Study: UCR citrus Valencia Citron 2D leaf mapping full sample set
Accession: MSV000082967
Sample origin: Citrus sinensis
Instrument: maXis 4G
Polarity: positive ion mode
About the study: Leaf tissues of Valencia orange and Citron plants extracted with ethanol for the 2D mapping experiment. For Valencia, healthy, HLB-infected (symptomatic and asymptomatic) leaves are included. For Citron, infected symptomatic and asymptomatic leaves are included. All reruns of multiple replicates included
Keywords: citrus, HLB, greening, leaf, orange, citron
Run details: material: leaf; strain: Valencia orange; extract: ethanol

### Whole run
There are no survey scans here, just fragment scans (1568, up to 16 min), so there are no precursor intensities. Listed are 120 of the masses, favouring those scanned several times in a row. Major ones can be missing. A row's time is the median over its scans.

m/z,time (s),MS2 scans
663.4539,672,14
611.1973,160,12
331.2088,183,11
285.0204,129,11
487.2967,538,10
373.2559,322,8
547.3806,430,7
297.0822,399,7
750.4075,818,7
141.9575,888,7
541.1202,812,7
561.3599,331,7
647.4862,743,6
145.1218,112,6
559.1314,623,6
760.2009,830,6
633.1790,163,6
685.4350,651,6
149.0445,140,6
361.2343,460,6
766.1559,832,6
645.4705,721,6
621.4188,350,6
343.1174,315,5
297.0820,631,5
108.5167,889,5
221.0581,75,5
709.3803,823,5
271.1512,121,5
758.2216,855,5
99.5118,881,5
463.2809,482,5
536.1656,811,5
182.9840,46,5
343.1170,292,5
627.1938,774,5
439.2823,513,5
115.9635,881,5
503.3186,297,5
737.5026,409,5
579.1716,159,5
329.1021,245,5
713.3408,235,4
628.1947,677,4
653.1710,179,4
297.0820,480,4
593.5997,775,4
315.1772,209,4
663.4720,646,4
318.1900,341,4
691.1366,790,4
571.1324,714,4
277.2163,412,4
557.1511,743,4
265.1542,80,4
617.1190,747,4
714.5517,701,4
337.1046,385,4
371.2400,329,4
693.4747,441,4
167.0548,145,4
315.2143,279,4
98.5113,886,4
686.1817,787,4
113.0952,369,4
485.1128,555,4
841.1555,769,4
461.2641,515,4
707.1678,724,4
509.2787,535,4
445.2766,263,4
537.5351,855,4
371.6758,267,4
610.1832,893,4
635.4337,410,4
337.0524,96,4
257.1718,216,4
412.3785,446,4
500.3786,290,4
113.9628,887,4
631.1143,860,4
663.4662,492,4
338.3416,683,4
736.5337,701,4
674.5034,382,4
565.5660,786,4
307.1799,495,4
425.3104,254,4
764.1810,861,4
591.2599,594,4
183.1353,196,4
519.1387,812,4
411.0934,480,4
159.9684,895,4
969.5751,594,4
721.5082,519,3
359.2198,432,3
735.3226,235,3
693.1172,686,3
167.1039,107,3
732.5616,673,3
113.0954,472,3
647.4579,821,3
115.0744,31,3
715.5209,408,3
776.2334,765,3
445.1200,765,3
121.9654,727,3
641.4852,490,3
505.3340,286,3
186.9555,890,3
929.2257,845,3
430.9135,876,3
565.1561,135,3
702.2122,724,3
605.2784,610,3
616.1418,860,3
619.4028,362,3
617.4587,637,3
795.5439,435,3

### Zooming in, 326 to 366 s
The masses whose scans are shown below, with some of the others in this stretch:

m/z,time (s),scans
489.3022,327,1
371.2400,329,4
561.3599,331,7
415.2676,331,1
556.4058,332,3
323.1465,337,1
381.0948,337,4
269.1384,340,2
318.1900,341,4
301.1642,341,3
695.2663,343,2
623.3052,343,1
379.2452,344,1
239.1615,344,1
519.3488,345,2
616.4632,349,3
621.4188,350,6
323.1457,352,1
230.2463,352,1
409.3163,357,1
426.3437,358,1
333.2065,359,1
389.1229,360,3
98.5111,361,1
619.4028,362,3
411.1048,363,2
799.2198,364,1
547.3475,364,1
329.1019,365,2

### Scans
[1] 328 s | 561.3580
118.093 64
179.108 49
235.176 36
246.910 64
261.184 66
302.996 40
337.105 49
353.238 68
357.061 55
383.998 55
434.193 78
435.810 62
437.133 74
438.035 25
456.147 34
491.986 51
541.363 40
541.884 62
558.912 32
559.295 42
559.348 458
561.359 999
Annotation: Tentative composition C27H54NaO10+. Another ion of the same compound would help confirm this.

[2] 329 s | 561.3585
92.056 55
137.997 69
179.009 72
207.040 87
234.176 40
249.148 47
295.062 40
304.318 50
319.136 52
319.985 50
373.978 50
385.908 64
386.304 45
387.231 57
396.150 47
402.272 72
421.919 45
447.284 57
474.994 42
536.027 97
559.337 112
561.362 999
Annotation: Tentative composition C27H54NaO10+. Another ion of the same compound would help confirm this.

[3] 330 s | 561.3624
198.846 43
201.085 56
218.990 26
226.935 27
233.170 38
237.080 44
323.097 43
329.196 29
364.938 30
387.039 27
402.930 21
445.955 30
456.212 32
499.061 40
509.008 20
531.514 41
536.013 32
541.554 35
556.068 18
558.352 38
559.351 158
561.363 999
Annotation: Tentative composition C27H54NaO10+. Another ion of the same compound would help confirm this.

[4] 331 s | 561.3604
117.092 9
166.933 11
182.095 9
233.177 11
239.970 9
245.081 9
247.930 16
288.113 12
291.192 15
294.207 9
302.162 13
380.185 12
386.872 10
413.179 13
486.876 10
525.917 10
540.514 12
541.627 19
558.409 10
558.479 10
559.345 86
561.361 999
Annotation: Tentative composition C27H54NaO10+. Another ion of the same compound would help confirm this.

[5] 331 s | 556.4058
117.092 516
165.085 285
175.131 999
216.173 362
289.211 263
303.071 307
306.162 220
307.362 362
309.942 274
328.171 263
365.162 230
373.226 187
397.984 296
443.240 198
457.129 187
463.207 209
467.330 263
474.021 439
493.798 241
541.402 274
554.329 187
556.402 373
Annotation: Tentative composition C27H58NO10+. Another ion of the same compound would help confirm this. Some main peaks are unassigned, so the spectrum may be mixed.

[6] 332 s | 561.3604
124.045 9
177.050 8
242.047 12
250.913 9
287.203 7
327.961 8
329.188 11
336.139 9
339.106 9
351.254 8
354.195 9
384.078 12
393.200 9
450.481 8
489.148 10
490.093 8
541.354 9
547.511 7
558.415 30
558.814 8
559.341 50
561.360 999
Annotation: Tentative composition C27H54NaO10+. Another ion of the same compound would help confirm this.

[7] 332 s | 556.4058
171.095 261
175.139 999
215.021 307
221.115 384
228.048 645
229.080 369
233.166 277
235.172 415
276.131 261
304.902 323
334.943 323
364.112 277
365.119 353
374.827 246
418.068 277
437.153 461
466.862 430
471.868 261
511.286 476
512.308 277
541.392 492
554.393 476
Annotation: Tentative composition C27H58NO10+. Another ion of the same compound would help confirm this. Some main peaks are unassigned, so the spectrum may be mixed.

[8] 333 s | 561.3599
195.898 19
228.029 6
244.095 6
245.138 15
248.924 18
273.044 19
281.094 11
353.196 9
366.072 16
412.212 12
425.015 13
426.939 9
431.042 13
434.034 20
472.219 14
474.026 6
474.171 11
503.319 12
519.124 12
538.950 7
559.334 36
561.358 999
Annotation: Tentative composition C27H54NaO10+. Another ion of the same compound would help confirm this.

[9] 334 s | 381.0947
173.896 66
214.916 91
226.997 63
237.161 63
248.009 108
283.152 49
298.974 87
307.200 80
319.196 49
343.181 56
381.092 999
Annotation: Tentative composition C19H18NaO7+. This scan alone may not settle the call.

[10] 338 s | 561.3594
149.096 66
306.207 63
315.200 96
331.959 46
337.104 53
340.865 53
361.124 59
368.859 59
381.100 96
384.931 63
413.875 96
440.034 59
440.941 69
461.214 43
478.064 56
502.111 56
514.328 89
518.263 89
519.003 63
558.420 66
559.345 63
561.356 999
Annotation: Tentative composition C27H54NaO10+. Another ion of the same compound would help confirm this.

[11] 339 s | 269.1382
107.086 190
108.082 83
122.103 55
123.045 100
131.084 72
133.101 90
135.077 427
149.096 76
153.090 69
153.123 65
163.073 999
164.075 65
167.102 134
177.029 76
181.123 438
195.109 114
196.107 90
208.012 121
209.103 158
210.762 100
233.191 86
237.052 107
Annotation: Tentative composition C14H21O5+. Some main peaks are unassigned, so the spectrum may be mixed.

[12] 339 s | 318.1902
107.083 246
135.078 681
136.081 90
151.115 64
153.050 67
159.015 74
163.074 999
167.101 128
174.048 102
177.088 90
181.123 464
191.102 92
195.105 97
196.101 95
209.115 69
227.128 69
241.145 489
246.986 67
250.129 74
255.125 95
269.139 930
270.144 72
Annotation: Ion C15H28NO6+, likely [M+NH4]+ of C15H24O6; structure open. This scan alone may not settle the call.
Peaks:
269.139: C14H21O5+
250.129: C10H20NO6+ (loss of C5H8)
227.128: C12H19O4+ (loss of C3H9NO2)
209.115: C12H17O3+
181.123: C11H17O2+
163.074: C10H11O2+

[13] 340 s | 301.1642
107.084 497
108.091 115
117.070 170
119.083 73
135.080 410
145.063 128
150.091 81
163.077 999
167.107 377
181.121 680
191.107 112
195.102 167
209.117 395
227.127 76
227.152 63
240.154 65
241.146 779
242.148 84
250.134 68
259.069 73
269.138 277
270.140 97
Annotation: Elutes with scan 12, and the two masses fit one molecule, C15H24O6, as [M+NH4]+ there and [M+H]+ here. That would make the ion C15H25O6+.
Peaks:
269.138: C14H21O5+ (loss of CH4O)
227.127: C12H19O4+ (loss of C3H6O2)
209.117: C12H17O3+ (loss of C3H8O3)
195.102: C11H15O3+
191.107: C12H15O2+
181.121: C11H17O2+
167.107: C10H15O2+
135.080: C9H11O+
117.070: C9H9+

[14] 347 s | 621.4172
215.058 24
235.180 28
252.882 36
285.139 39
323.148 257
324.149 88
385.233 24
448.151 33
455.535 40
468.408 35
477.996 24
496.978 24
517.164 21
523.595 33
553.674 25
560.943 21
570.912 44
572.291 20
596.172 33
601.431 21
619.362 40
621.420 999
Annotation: Ion formula C30H62NaO11+; adduct and structure open. Another ion of the same compound would help confirm this.

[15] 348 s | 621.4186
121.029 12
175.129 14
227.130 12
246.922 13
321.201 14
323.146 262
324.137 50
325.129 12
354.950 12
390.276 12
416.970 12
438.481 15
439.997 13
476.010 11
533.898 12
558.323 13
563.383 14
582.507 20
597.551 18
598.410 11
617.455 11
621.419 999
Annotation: [M+Na]+ of C30H62O11; best candidate, uncertain: PPG (10), CC(O)COC(C)COC(C)COC(C)COC(C)COC(C)COC(C)COC(C)COC(C)COC(C)CO. Another ion of the same compound would help confirm this.
Peaks:
621.419: C30H62NaO11+ (precursor)
121.029: C7H5O2+

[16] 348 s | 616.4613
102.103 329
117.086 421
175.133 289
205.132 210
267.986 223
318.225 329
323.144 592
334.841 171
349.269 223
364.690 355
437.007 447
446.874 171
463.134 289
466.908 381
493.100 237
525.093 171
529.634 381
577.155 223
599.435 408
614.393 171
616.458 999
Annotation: Comes out with scan 15, and the two masses fit one molecule, C30H62O11, as [M+Na]+ there and [M+NH4]+ here. That would make the ion C30H66NO11+.

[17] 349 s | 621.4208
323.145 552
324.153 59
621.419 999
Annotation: [M+Na]+ of C30H62O11; best candidate, uncertain: PPG (10), CC(O)COC(C)COC(C)COC(C)COC(C)COC(C)COC(C)COC(C)COC(C)COC(C)CO. Another ion of the same compound would help confirm this.

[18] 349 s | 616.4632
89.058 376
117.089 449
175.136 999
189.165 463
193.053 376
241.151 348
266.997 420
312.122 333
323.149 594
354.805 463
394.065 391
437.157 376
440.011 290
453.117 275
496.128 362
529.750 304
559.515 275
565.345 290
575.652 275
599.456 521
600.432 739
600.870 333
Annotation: Elutes with scan 15, and together they fit one molecule, C30H62O11, as [M+Na]+ there and [M+NH4]+ here. So this ion is probably C30H66NO11+.

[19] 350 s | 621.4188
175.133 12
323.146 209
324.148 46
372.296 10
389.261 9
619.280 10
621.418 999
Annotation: [M+Na]+ of C30H62O11; a weak lead is PPG (10), CC(O)COC(C)COC(C)COC(C)COC(C)COC(C)COC(C)COC(C)COC(C)COC(C)CO or something close to it. Another ion of the same compound would help confirm this.
Peaks:
621.418: C30H62NaO11+ (precursor)
175.133: C9H19O3+

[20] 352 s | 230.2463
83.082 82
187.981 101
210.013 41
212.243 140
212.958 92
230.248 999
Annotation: Tentative composition C14H32NO+. This scan alone may not settle the call.

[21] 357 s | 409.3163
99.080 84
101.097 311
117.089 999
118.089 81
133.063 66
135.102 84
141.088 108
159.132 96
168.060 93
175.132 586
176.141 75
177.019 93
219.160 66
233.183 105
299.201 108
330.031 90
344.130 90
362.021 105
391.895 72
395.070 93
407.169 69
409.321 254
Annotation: Tentative composition C21H45O7+. Some main peaks are unassigned, so the spectrum may be mixed.

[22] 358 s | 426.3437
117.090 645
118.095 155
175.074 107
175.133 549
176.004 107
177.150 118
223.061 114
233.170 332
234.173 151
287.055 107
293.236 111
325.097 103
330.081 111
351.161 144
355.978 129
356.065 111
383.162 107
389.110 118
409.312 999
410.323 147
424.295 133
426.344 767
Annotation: Tentative composition C21H48NO7+. Another ion of the same compound would help confirm this.
Peaks:
426.344: C21H48NO7+ (precursor)
409.312: C21H45O7+ (loss of NH3)
175.133: C9H19O3+
117.090: C6H13O2+

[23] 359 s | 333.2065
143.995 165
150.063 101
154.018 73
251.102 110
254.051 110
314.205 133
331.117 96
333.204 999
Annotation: Tentative composition C20H29O4+.

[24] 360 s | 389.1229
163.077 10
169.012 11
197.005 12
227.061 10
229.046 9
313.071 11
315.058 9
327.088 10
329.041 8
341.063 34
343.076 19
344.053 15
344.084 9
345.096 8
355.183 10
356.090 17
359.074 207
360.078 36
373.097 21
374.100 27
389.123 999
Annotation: 5-Demethylnobiletin, COc1ccc(-c2cc(=O)c3c(O)c(OC)c(OC)c(OC)c3o2)cc1OC or a close isomer (C20H20O8, [M+H]+). Likely class: Flavonoids.
Structure candidates for C20H20O8 [M+H]+, most likely first:
5-Demethylnobiletin, COc1ccc(-c2cc(=O)c3c(O)c(OC)c(OC)c(OC)c3o2)cc1OC: 47%
UNII-8YB4C23QVN, COc1ccc(-c2cc(=O)c3c(OC)c(OC)c(O)c(OC)c3o2)cc1OC: 7%
something else: 46%
Peaks:
389.123: C20H21O8+ (precursor)
359.074: C18H15O8+ (loss of C2H6)
345.096: C18H17O7+ (loss of C2H4O)
341.063: C18H13O7+
327.088: C18H15O6+ (loss of C2H6O2)
313.071: C17H13O6+ (loss of C3H8O2)
169.012: C7H5O5+

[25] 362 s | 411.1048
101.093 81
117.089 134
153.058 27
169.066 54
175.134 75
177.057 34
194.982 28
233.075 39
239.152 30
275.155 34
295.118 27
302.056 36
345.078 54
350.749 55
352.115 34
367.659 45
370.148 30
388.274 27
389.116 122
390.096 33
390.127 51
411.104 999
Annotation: Comes out with scan 24, and together they fit one molecule, C20H20O8, as [M+H]+ there and [M+Na]+ here. That would make the ion C20H20NaO8+.

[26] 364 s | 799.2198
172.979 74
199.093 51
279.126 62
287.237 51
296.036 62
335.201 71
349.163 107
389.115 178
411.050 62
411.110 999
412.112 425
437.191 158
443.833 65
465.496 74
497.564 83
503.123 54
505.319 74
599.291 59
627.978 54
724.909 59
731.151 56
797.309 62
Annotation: Appears at about the same time as scan 24, and together they fit one molecule, C20H20O8, as [M+H]+ there and [2M+Na]+ here. The ion is then C40H40NaO16+.
Structure candidates for C20H20O8 [2M+Na]+, most likely first:
5-Demethylnobiletin, COc1ccc(-c2cc(=O)c3c(O)c(OC)c(OC)c(OC)c3o2)cc1OC: 12%
something else: 88%
Peaks:
731.151: C35H32NaO16+ (loss of C5H8)
335.201: C23H27O2+
287.237: C20H31O+
199.093: C8H16NaO4+

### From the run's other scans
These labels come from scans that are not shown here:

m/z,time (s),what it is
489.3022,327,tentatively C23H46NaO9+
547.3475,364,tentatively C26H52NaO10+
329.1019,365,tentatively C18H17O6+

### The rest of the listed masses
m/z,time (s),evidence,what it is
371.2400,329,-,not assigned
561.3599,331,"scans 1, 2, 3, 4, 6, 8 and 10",tentatively C27H54NaO10+
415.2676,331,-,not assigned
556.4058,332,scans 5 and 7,tentatively C27H58NO10+ (the spectrum may be mixed)
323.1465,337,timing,probably [M+Na]+ of the molecule that gives 301.1642 (C15H24O6)
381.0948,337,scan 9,tentatively C19H18NaO7+
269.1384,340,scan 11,tentatively C14H21O5+ (the spectrum may be mixed)
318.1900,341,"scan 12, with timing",probably [M+NH4]+ of the molecule that gives 301.1642 (C15H24O6)
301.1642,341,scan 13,probably C15H24O6 [M+H]+
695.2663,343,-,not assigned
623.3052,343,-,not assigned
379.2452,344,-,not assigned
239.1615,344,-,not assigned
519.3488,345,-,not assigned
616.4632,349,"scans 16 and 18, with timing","probably [M+NH4]+ of the molecule that gives 621.4188 (tentatively PPG (10)), usually a lab contaminant"
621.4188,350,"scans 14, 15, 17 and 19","tentatively PPG (10), C30H62O11 [M+Na]+, usually a lab contaminant"
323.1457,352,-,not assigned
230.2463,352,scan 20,tentatively C14H32NO+
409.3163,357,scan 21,tentatively C21H45O7+ (the spectrum may be mixed)
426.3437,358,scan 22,tentatively C21H48NO7+
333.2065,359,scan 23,tentatively C20H29O4+
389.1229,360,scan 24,"5-Demethylnobiletin or an isomer, C20H20O8 [M+H]+"
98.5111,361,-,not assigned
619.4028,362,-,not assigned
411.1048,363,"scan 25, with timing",probably [M+Na]+ of the molecule that gives 389.1229 (5-Demethylnobiletin or an isomer)
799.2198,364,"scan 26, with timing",probably [2M+Na]+ of the molecule that gives 389.1229 (5-Demethylnobiletin or an isomer)

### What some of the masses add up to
- At 341 s, 3 masses probably come from one molecule, C15H24O6: 301.1642 [M+H]+, 323.1465 [M+Na]+ and 318.1900 [M+NH4]+.
- At 350 s, 2 masses probably come from one molecule, tentatively PPG (10) (C30H62O11), usually a lab contaminant: 621.4188 [M+Na]+ and 616.4632 [M+NH4]+.
- At 360 s, 3 masses probably come from one molecule, 5-Demethylnobiletin or an isomer (C20H20O8): 389.1229 [M+H]+, 411.1048 [M+Na]+ and 799.2198 [2M+Na]+.